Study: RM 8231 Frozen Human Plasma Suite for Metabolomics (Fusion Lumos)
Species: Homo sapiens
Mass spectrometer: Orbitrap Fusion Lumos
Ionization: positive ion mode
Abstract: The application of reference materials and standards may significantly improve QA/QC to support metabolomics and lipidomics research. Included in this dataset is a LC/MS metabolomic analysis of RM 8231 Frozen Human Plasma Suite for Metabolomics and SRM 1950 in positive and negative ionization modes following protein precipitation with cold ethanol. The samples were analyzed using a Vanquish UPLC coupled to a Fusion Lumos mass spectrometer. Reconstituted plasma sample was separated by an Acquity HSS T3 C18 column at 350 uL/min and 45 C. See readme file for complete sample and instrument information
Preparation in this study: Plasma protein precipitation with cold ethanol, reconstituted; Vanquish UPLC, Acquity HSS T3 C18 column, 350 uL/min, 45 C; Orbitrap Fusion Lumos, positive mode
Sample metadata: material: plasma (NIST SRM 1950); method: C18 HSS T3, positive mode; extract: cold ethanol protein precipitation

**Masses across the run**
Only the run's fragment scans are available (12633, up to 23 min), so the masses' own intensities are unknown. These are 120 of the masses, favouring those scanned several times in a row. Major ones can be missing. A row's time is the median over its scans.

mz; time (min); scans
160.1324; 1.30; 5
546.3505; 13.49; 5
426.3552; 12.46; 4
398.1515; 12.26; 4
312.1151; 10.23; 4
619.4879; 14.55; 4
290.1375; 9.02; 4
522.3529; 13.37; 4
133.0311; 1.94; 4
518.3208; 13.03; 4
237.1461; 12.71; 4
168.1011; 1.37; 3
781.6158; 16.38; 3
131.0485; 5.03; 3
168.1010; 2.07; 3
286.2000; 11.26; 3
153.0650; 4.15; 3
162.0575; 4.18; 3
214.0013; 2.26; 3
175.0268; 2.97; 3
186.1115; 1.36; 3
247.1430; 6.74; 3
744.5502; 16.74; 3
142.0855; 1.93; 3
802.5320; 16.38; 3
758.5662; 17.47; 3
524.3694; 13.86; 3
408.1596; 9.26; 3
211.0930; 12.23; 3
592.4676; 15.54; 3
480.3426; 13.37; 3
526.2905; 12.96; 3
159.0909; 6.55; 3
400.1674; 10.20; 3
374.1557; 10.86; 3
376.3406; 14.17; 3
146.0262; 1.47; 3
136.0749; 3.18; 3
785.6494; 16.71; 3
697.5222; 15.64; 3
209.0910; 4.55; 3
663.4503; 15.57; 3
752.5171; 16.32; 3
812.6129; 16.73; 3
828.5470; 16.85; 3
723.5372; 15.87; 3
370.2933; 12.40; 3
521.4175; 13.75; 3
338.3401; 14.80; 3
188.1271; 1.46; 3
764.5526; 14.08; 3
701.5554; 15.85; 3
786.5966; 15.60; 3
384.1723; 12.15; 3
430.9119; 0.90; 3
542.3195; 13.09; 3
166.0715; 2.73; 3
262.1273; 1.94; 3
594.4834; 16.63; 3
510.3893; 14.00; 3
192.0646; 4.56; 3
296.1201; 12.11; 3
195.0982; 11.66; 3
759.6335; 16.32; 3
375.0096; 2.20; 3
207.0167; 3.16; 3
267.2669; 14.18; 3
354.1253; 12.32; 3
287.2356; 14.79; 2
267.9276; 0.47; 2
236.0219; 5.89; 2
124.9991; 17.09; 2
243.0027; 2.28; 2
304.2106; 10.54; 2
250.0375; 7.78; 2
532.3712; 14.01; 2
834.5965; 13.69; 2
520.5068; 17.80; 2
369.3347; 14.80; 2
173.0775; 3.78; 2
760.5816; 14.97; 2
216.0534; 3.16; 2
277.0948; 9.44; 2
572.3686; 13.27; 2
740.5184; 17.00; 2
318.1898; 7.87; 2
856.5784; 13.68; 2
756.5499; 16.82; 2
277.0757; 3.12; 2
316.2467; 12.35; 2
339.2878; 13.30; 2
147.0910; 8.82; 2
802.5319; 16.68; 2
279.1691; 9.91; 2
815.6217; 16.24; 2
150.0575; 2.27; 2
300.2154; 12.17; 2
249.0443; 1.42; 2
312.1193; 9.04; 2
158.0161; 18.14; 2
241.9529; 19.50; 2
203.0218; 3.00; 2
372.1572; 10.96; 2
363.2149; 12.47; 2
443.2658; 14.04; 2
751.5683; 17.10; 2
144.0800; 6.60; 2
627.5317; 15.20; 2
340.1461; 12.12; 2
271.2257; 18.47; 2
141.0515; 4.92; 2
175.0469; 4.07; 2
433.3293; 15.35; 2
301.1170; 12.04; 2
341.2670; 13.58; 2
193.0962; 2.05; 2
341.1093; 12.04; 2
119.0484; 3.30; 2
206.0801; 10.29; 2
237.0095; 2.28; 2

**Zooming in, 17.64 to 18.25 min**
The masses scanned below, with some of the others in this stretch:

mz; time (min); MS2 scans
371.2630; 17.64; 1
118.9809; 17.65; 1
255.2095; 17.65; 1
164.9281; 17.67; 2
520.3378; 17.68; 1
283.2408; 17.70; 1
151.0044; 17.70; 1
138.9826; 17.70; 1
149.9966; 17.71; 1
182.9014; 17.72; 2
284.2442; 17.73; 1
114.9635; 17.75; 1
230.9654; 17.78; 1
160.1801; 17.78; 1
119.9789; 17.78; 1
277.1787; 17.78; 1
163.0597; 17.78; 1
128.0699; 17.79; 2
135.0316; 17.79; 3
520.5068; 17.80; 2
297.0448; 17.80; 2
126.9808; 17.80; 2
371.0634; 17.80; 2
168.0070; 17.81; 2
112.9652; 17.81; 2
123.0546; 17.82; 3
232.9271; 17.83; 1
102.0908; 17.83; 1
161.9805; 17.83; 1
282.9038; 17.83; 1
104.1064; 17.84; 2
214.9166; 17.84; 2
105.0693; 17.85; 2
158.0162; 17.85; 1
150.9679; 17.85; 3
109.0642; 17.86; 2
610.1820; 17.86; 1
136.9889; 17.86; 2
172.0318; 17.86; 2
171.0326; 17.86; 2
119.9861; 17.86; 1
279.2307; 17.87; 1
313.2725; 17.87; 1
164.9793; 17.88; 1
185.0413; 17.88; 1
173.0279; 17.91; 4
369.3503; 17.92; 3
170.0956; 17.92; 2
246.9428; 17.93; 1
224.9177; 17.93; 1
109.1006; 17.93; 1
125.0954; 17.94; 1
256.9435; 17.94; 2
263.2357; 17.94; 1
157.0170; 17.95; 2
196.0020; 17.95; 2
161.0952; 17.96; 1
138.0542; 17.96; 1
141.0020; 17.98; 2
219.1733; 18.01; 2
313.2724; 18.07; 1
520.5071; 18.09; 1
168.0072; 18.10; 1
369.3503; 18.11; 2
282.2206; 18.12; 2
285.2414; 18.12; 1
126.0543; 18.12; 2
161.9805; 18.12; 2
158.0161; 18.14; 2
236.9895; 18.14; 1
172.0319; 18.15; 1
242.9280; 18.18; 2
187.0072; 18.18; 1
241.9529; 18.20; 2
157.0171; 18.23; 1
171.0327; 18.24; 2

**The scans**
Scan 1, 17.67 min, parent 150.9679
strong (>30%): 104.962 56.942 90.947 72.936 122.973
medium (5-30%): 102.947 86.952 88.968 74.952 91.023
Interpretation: Likely inorganic or metal-containing ion.

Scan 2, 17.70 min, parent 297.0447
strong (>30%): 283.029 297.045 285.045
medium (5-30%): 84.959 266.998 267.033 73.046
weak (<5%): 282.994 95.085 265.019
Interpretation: Candidate ion formulas, none certain: C10H17O6S2+, score 0.84; C10H9N4O7+, score 0.12. The first would be C10H16O6S2 as [M+H]+. Assuming C10H17O6S2+: assigned ions: 283.029 C9H15O6S2+, 267.033 C9H15O5S2+, 266.998 C8H11O6S2+, 95.085 C7H11+. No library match.

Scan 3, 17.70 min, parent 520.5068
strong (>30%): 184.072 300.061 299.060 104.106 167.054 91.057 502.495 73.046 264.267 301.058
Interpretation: [M+H-H2O]+ of Cer 18:1;O2/16:0, C34H67NO3 (rule-based lipid annotation).
Annotated peaks: 502.495 C34H64NO+; 264.267 C18H34N+

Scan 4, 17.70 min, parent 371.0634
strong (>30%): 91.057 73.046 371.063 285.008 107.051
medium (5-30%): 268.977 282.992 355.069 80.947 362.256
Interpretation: Likely siloxane background ion.

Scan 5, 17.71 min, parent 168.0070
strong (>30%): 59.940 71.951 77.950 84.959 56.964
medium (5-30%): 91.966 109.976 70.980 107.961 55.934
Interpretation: Likely inorganic or metal-containing ion.

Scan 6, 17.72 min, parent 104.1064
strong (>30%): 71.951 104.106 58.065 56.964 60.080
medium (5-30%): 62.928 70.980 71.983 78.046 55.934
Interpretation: Ion formula probably C5H14NO+. Possibly formed in the source. Much of the strong signal is not assigned to this ion.

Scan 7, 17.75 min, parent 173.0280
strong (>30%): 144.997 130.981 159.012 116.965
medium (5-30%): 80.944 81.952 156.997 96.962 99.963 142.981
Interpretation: Likely inorganic or metal-containing ion.

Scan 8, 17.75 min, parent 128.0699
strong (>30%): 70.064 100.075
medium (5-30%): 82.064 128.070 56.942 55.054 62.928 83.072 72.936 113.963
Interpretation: The ion is C6H10NO2+.
Annotated peaks: 128.070 precursor; 100.075 C5H10NO+; 82.064 C5H8N+; 70.064 C4H8N+; 55.054 C4H7+
Chance of each structure: 5,6,7,7a-tetrahydro-3H-pyrrolo[1,2-c][1,3]oxazol-1-one, O=C1OCN2CCCC12 as [M+H]+, p=12%; 1-(hydroxymethyl)pyrrolidine-2-carboxylic acid, O=C(O)C1CCCN1CO as [M+H-H2O]+, p=8%; something else, p=80%

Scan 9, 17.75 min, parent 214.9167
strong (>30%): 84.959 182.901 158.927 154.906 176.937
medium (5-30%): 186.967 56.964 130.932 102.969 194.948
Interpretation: Likely inorganic or metal-containing ion.

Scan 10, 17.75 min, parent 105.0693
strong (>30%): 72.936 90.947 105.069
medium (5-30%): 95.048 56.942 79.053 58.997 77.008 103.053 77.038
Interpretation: Ion formula probably C8H9+. Much of the strong signal is not assigned to this ion.

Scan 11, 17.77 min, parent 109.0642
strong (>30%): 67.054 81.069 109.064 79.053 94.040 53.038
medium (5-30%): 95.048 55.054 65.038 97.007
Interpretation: Likely formula C7H8O ([M+H]+, ion C7H9O+).
Annotated peaks: 109.064 precursor; 95.048 C6H7O+; 94.040 C6H6O+•; 81.069 C6H9+; 79.053 C6H7+; 67.054 C5H7+; 65.038 C5H5+; 55.054 C4H7+; 53.038 C4H5+

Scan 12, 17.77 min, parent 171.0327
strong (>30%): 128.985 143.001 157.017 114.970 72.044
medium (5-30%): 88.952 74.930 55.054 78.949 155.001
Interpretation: Likely inorganic or metal-containing ion. A better scan would help confirm this.

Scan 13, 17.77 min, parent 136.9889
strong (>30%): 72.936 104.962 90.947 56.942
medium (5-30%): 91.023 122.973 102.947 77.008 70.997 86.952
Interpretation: Probably not a sample metabolite as such: iron adduct ion, FeC2H9O3+.

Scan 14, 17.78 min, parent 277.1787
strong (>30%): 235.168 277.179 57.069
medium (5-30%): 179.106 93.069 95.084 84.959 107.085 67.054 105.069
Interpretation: Likely formula C17H24O3 ([M+H]+, ion C17H25O3+).
Annotated peaks: 277.179 precursor; 235.168 C15H23O2+; 179.106 C11H15O2+; 107.085 C8H11+; 105.069 C8H9+; 95.084 C7H11+; 93.069 C7H9+; 67.054 C5H7+; 57.069 C4H9+
Chance of each structure for C17H24O3 [M+H]+: (2,6-ditert-butyl-4-formylphenyl) acetate, CC(=O)Oc1c(C(C)(C)C)cc(C=O)cc1C(C)(C)C, p=20%; (2,4-ditert-butyl-6-formylphenyl) acetate, CC(=O)Oc1c(C=O)cc(C(C)(C)C)cc1C(C)(C)C, p=5%; (3,6-ditert-butyl-2-formylphenyl) acetate, CC(=O)Oc1c(C(C)(C)C)ccc(C(C)(C)C)c1C=O, p=3%; CC(=O)OC=C1C=C(C(C)(C)C)C(=O)C(C(C)(C)C)=C1, p=3%; something else, p=69%

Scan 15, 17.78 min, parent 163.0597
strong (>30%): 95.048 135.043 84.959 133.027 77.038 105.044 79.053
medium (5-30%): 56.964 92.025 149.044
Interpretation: Ion formula probably C6H11O5+. This ion alone may not settle the call.

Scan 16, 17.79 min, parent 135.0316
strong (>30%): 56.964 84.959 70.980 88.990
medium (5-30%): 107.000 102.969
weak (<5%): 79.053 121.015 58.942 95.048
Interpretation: Mass differences fit C2H4 to 107.000, C2H6O to 88.990. Formula: undetermined. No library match.

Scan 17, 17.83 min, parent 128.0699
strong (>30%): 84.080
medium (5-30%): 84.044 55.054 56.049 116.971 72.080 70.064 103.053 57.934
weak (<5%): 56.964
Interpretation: The ion is C6H10NO2+.
Annotated peaks: 84.080 C5H10N+; 84.044 C4H6NO+; 72.080 C4H10N+; 70.064 C4H8N+; 56.049 C3H6N+; 55.054 C4H7+

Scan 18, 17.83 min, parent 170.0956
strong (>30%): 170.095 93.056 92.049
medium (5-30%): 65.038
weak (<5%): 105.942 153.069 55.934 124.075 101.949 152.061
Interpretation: The ion is C12H12N+.
Annotated peaks: 170.095 precursor; 153.069 C12H9+; 93.056 C6H7N+•; 92.049 C6H6N+; 65.038 C5H5+

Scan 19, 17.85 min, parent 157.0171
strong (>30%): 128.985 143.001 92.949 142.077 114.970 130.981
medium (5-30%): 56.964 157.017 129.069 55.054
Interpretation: Mass differences fit C2H4 to 128.985, C3H6 to 114.970. Formula: undetermined. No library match.

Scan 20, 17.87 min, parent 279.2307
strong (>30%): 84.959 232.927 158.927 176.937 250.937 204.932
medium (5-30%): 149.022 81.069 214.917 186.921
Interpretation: Ion formula probably C18H31O2+. A better scan would help confirm this. Much of the strong signal is not assigned to this ion.

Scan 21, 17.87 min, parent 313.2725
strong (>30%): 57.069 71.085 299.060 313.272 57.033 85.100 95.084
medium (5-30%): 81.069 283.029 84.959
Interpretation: Tentatively the lipid MG 16:0 (C19H38O4, [M+H-H2O]+).
Annotated peaks: 313.272 precursor; 95.084 C7H11+; 85.100 C6H13+; 81.069 C6H9+; 71.085 C5H11+; 57.069 C4H9+; 57.033 C3H5O+

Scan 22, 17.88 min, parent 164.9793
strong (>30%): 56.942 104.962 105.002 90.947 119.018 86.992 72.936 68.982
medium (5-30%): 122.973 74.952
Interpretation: Likely inorganic or metal-containing ion.

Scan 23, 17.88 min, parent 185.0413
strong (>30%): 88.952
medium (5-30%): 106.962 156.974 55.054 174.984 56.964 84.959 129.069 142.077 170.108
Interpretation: Ion formula probably C6H10NaO5+. The call may need more than this one scan. Much of the strong signal is not assigned to this ion.

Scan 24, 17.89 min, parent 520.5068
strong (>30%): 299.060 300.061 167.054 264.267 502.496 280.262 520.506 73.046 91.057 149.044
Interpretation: Cer 18:1;O2/16:0, C34H67NO3, [M+H-H2O]+; ceramide by its class-specific fragments.
Annotated peaks: 520.506 precursor; 502.496 C34H64NO+; 280.262 C18H34NO+; 264.267 C18H34N+

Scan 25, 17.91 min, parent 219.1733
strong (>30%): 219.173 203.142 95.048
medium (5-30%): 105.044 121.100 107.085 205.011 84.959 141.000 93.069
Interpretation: The ion is C15H23O+.
Annotated peaks: 219.173 precursor; 203.142 C14H19O+; 121.100 C9H13+; 107.085 C8H11+; 95.048 C6H7O+; 93.069 C7H9+
Chance of each structure for C15H24O2 [M+H-H2O]+: 3,5-Di-tert-butyl-4-hydroxybenzyl alcohol, CC(C)(C)c1cc(CO)cc(C(C)(C)C)c1O, p=28%; something else, p=72%

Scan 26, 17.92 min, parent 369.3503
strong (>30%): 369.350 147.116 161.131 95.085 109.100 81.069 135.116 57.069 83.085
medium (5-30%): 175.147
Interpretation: The ion is C27H45+.
Annotated peaks: 369.350 precursor; 175.147 C13H19+; 161.131 C12H17+; 147.116 C11H15+; 135.116 C10H15+; 109.100 C8H13+; 95.085 C7H11+; 83.085 C6H11+; 81.069 C6H9+; 57.069 C4H9+

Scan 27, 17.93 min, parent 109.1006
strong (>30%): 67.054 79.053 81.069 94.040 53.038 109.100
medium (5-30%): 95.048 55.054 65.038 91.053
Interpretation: The ion is C8H13+.
Annotated peaks: 109.100 precursor; 81.069 C6H9+; 79.053 C6H7+; 67.054 C5H7+; 65.038 C5H5+; 55.054 C4H7+; 53.038 C4H5+

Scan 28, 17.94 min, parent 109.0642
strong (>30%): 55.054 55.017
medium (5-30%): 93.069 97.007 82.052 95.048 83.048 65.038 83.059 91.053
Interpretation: The ion is C7H9O+.
Annotated peaks: 95.048 C6H7O+; 91.053 C7H7+; 83.048 C5H7O+; 65.038 C5H5+; 55.054 C4H7+; 55.017 C3H3O+

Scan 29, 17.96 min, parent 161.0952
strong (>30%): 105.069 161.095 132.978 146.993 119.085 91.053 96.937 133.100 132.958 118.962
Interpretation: The ion is C11H13O+. A better scan would help confirm this.

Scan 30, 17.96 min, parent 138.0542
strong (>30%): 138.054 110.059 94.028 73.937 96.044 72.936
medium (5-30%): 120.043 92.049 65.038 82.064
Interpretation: The ion is C7H8NO2+.
Annotated peaks: 138.054 precursor; 120.043 C7H6NO+; 110.059 C6H8NO+; 96.044 C5H6NO+; 94.028 C5H4NO+; 92.049 C6H6N+; 82.064 C5H8N+; 65.038 C5H5+

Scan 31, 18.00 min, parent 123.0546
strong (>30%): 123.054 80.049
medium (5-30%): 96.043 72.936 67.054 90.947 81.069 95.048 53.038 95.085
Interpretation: [M+H]+ of C6H6N2O: Nicotinamide, NC(=O)c1cccnc1.
Annotated peaks: 123.054 precursor; 96.043 C5H6NO+; 80.049 C5H6N+; 67.054 C5H7+; 53.038 C4H5+
Chance of each structure for C6H6N2O [M+H]+: Nicotinamide, NC(=O)c1cccnc1, p=93%; something else, p=7%

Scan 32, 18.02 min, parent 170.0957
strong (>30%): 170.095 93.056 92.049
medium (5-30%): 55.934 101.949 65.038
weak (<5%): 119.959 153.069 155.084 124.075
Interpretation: The ion is C12H12N+. Likely class: Benzene and substituted derivatives.
Annotated peaks: 170.095 precursor; 153.069 C12H9+; 93.056 C6H7N+•; 92.049 C6H6N+; 65.038 C5H5+

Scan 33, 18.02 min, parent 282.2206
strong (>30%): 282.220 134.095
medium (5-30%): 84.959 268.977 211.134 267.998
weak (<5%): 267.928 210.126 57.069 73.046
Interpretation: The ion is C20H28N+.
Annotated peaks: 282.220 precursor; 211.134 C15H17N+•; 210.126 C15H16N+; 134.095 C9H12N+; 57.069 C4H9+
Chance of each structure for C20H27N [M+H]+: N-phenyl-4-(2,4,4-trimethylpentan-2-yl)aniline, CC(C)(C)CC(C)(C)c1ccc(Nc2ccccc2)cc1, p=11%; DBDPA, CC(C)(C)c1ccc(Nc2ccc(C(C)(C)C)cc2)cc1, p=4%; something else, p=85%

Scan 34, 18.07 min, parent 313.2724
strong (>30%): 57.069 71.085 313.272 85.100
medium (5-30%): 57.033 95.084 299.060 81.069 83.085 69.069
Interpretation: [M+H-H2O]+ of MG 16:0, C19H38O4.
Annotated peaks: 313.272 precursor; 95.084 C7H11+; 85.100 C6H13+; 83.085 C6H11+; 81.069 C6H9+; 71.085 C5H11+; 69.069 C5H9+; 57.069 C4H9+; 57.033 C3H5O+

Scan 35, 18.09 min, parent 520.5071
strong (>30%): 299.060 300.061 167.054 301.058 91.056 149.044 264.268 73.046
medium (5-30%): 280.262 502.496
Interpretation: Lipid: Cer 18:1;O2/16:0 (C34H67NO3, [M+H-H2O]+).
Annotated peaks: 280.262 C18H34NO+; 264.268 C18H34N+

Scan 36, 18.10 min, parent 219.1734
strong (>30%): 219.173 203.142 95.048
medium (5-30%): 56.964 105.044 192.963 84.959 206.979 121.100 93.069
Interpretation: The ion is C15H23O+.
Annotated peaks: 219.173 precursor; 203.142 C14H19O+; 121.100 C9H13+; 95.048 C6H7O+; 93.069 C7H9+
Chance of each structure: 3,5-Di-tert-butyl-4-hydroxybenzyl alcohol, CC(C)(C)c1cc(CO)cc(C(C)(C)C)c1O as [M+H-H2O]+, p=19%; Muurolladie-3-One, CC1=CC2C(CC1=O)C(C)=CCC2C(C)C as [M+H]+, p=4%; something else, p=77%

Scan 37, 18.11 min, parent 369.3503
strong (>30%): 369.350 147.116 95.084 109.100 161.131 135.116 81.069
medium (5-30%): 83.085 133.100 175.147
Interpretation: The ion is C27H45+. Likely class: Steroids and steroid derivatives.
Annotated peaks: 369.350 precursor; 175.147 C13H19+; 161.131 C12H17+; 147.116 C11H15+; 135.116 C10H15+; 133.100 C10H13+; 109.100 C8H13+; 95.084 C7H11+; 83.085 C6H11+; 81.069 C6H9+

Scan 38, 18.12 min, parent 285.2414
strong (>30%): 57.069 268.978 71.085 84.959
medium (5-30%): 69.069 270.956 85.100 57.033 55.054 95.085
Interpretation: The ion is C17H33O3+.
Annotated peaks: 95.085 C7H11+; 85.100 C6H13+; 71.085 C5H11+; 69.069 C5H9+; 57.069 C4H9+; 57.033 C3H5O+; 55.054 C4H7+

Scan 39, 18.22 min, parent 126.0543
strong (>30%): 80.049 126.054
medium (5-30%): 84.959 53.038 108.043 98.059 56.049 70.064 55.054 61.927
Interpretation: Likely formula C6H7NO2 ([M+H]+, ion C6H8NO2+).
Annotated peaks: 126.054 precursor; 108.043 C6H6NO+; 98.059 C5H8NO+; 80.049 C5H6N+; 70.064 C4H8N+; 56.049 C3H6N+; 55.054 C4H7+; 53.038 C4H5+
Chance of each structure for C6H7NO2 [M+H]+: 4-Aminocatechol, Nc1ccc(O)c(O)c1, p=8%; 4-iminocyclohexa-1,5-diene-1,3-diol, N=C1C=CC(O)=CC1O, p=4%; 3-aminobenzene-1,2-diol, Nc1cccc(O)c1O, p=3%; something else, p=85%

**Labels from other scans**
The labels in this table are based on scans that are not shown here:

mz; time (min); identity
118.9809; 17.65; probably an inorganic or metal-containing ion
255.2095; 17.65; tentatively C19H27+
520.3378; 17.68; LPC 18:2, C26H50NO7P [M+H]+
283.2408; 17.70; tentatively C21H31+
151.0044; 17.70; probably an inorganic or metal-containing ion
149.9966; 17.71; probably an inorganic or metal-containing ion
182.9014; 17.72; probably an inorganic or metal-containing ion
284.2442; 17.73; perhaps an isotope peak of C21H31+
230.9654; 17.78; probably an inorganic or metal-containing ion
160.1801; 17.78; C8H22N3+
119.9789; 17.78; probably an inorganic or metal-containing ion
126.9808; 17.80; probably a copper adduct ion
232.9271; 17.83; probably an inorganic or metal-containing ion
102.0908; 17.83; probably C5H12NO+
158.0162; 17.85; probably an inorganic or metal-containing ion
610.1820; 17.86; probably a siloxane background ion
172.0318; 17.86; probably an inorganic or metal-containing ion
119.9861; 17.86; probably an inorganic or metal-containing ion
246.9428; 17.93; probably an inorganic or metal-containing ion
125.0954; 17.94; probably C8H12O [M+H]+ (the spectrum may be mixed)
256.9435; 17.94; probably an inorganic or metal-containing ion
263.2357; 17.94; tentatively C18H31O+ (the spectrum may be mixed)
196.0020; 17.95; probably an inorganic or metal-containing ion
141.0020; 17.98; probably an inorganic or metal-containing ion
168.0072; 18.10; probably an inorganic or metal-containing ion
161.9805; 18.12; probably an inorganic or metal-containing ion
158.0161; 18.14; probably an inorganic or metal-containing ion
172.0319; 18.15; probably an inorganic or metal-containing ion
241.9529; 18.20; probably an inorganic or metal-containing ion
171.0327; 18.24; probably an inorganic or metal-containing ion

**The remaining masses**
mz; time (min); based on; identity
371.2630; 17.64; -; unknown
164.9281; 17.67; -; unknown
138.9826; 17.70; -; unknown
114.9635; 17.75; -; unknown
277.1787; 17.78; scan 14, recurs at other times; probably C17H24O3 [M+H]+ (perhaps background, or a peak's tail)
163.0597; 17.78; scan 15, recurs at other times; tentatively C6H11O5+ (perhaps background, or a peak's tail)
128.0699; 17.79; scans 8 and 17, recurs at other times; C6H10NO2+ (perhaps background, or a peak's tail)
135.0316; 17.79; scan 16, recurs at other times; unknown (perhaps background, or a peak's tail)
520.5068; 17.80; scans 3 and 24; Cer 18:1;O2/16:0, C34H67NO3 [M+H-H2O]+
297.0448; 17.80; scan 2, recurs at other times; unknown (perhaps background, or a peak's tail)
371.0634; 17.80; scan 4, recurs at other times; probably a siloxane background ion (perhaps background, or a peak's tail)
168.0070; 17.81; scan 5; probably an inorganic or metal-containing ion
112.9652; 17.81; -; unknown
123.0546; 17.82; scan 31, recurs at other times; Nicotinamide, C6H6N2O [M+H]+ (perhaps background, or a peak's tail)
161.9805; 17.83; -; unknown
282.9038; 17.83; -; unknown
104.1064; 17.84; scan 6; tentatively C5H14NO+ (the spectrum may be mixed)
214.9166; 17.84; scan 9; probably an inorganic or metal-containing ion
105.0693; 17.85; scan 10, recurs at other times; tentatively C8H9+ (the spectrum may be mixed) (perhaps background, or a peak's tail)
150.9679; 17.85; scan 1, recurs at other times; probably an inorganic or metal-containing ion (perhaps background, or a peak's tail)
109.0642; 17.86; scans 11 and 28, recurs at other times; probably C7H8O [M+H]+ (perhaps background, or a peak's tail)
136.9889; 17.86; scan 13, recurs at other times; probably an iron adduct ion (perhaps background, or a peak's tail)
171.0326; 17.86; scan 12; probably an inorganic or metal-containing ion
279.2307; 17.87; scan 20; tentatively C18H31O2+ (the spectrum may be mixed)
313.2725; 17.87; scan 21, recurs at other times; tentatively MG 16:0, C19H38O4 [M+H-H2O]+ (perhaps background, or a peak's tail)
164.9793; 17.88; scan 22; probably an inorganic or metal-containing ion
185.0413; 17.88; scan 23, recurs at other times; tentatively C6H10NaO5+ (the spectrum may be mixed) (perhaps background, or a peak's tail)
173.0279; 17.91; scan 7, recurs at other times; probably an inorganic or metal-containing ion (perhaps background, or a peak's tail)
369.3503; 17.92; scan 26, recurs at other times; C27H45+ (perhaps background, or a peak's tail)
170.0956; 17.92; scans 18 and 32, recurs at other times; C12H12N+ (perhaps background, or a peak's tail)
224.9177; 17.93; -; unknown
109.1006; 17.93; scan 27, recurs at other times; C8H13+ (perhaps background, or a peak's tail)
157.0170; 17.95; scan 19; unknown
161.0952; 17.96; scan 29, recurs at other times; probably C11H13O+ (perhaps background, or a peak's tail)
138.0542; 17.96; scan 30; C7H8NO2+
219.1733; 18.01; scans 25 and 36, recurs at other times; C15H23O+ (perhaps background, or a peak's tail)
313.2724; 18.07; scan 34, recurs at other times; MG 16:0, C19H38O4 [M+H-H2O]+ (perhaps background, or a peak's tail)
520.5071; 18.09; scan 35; Cer 18:1;O2/16:0, C34H67NO3 [M+H-H2O]+
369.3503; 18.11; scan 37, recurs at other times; C27H45+ (perhaps background, or a peak's tail)
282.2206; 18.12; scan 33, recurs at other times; C20H28N+ (perhaps background, or a peak's tail)
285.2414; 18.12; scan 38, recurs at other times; C17H33O3+ (perhaps background, or a peak's tail)
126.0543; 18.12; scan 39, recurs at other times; probably C6H7NO2 [M+H]+ (perhaps background, or a peak's tail)
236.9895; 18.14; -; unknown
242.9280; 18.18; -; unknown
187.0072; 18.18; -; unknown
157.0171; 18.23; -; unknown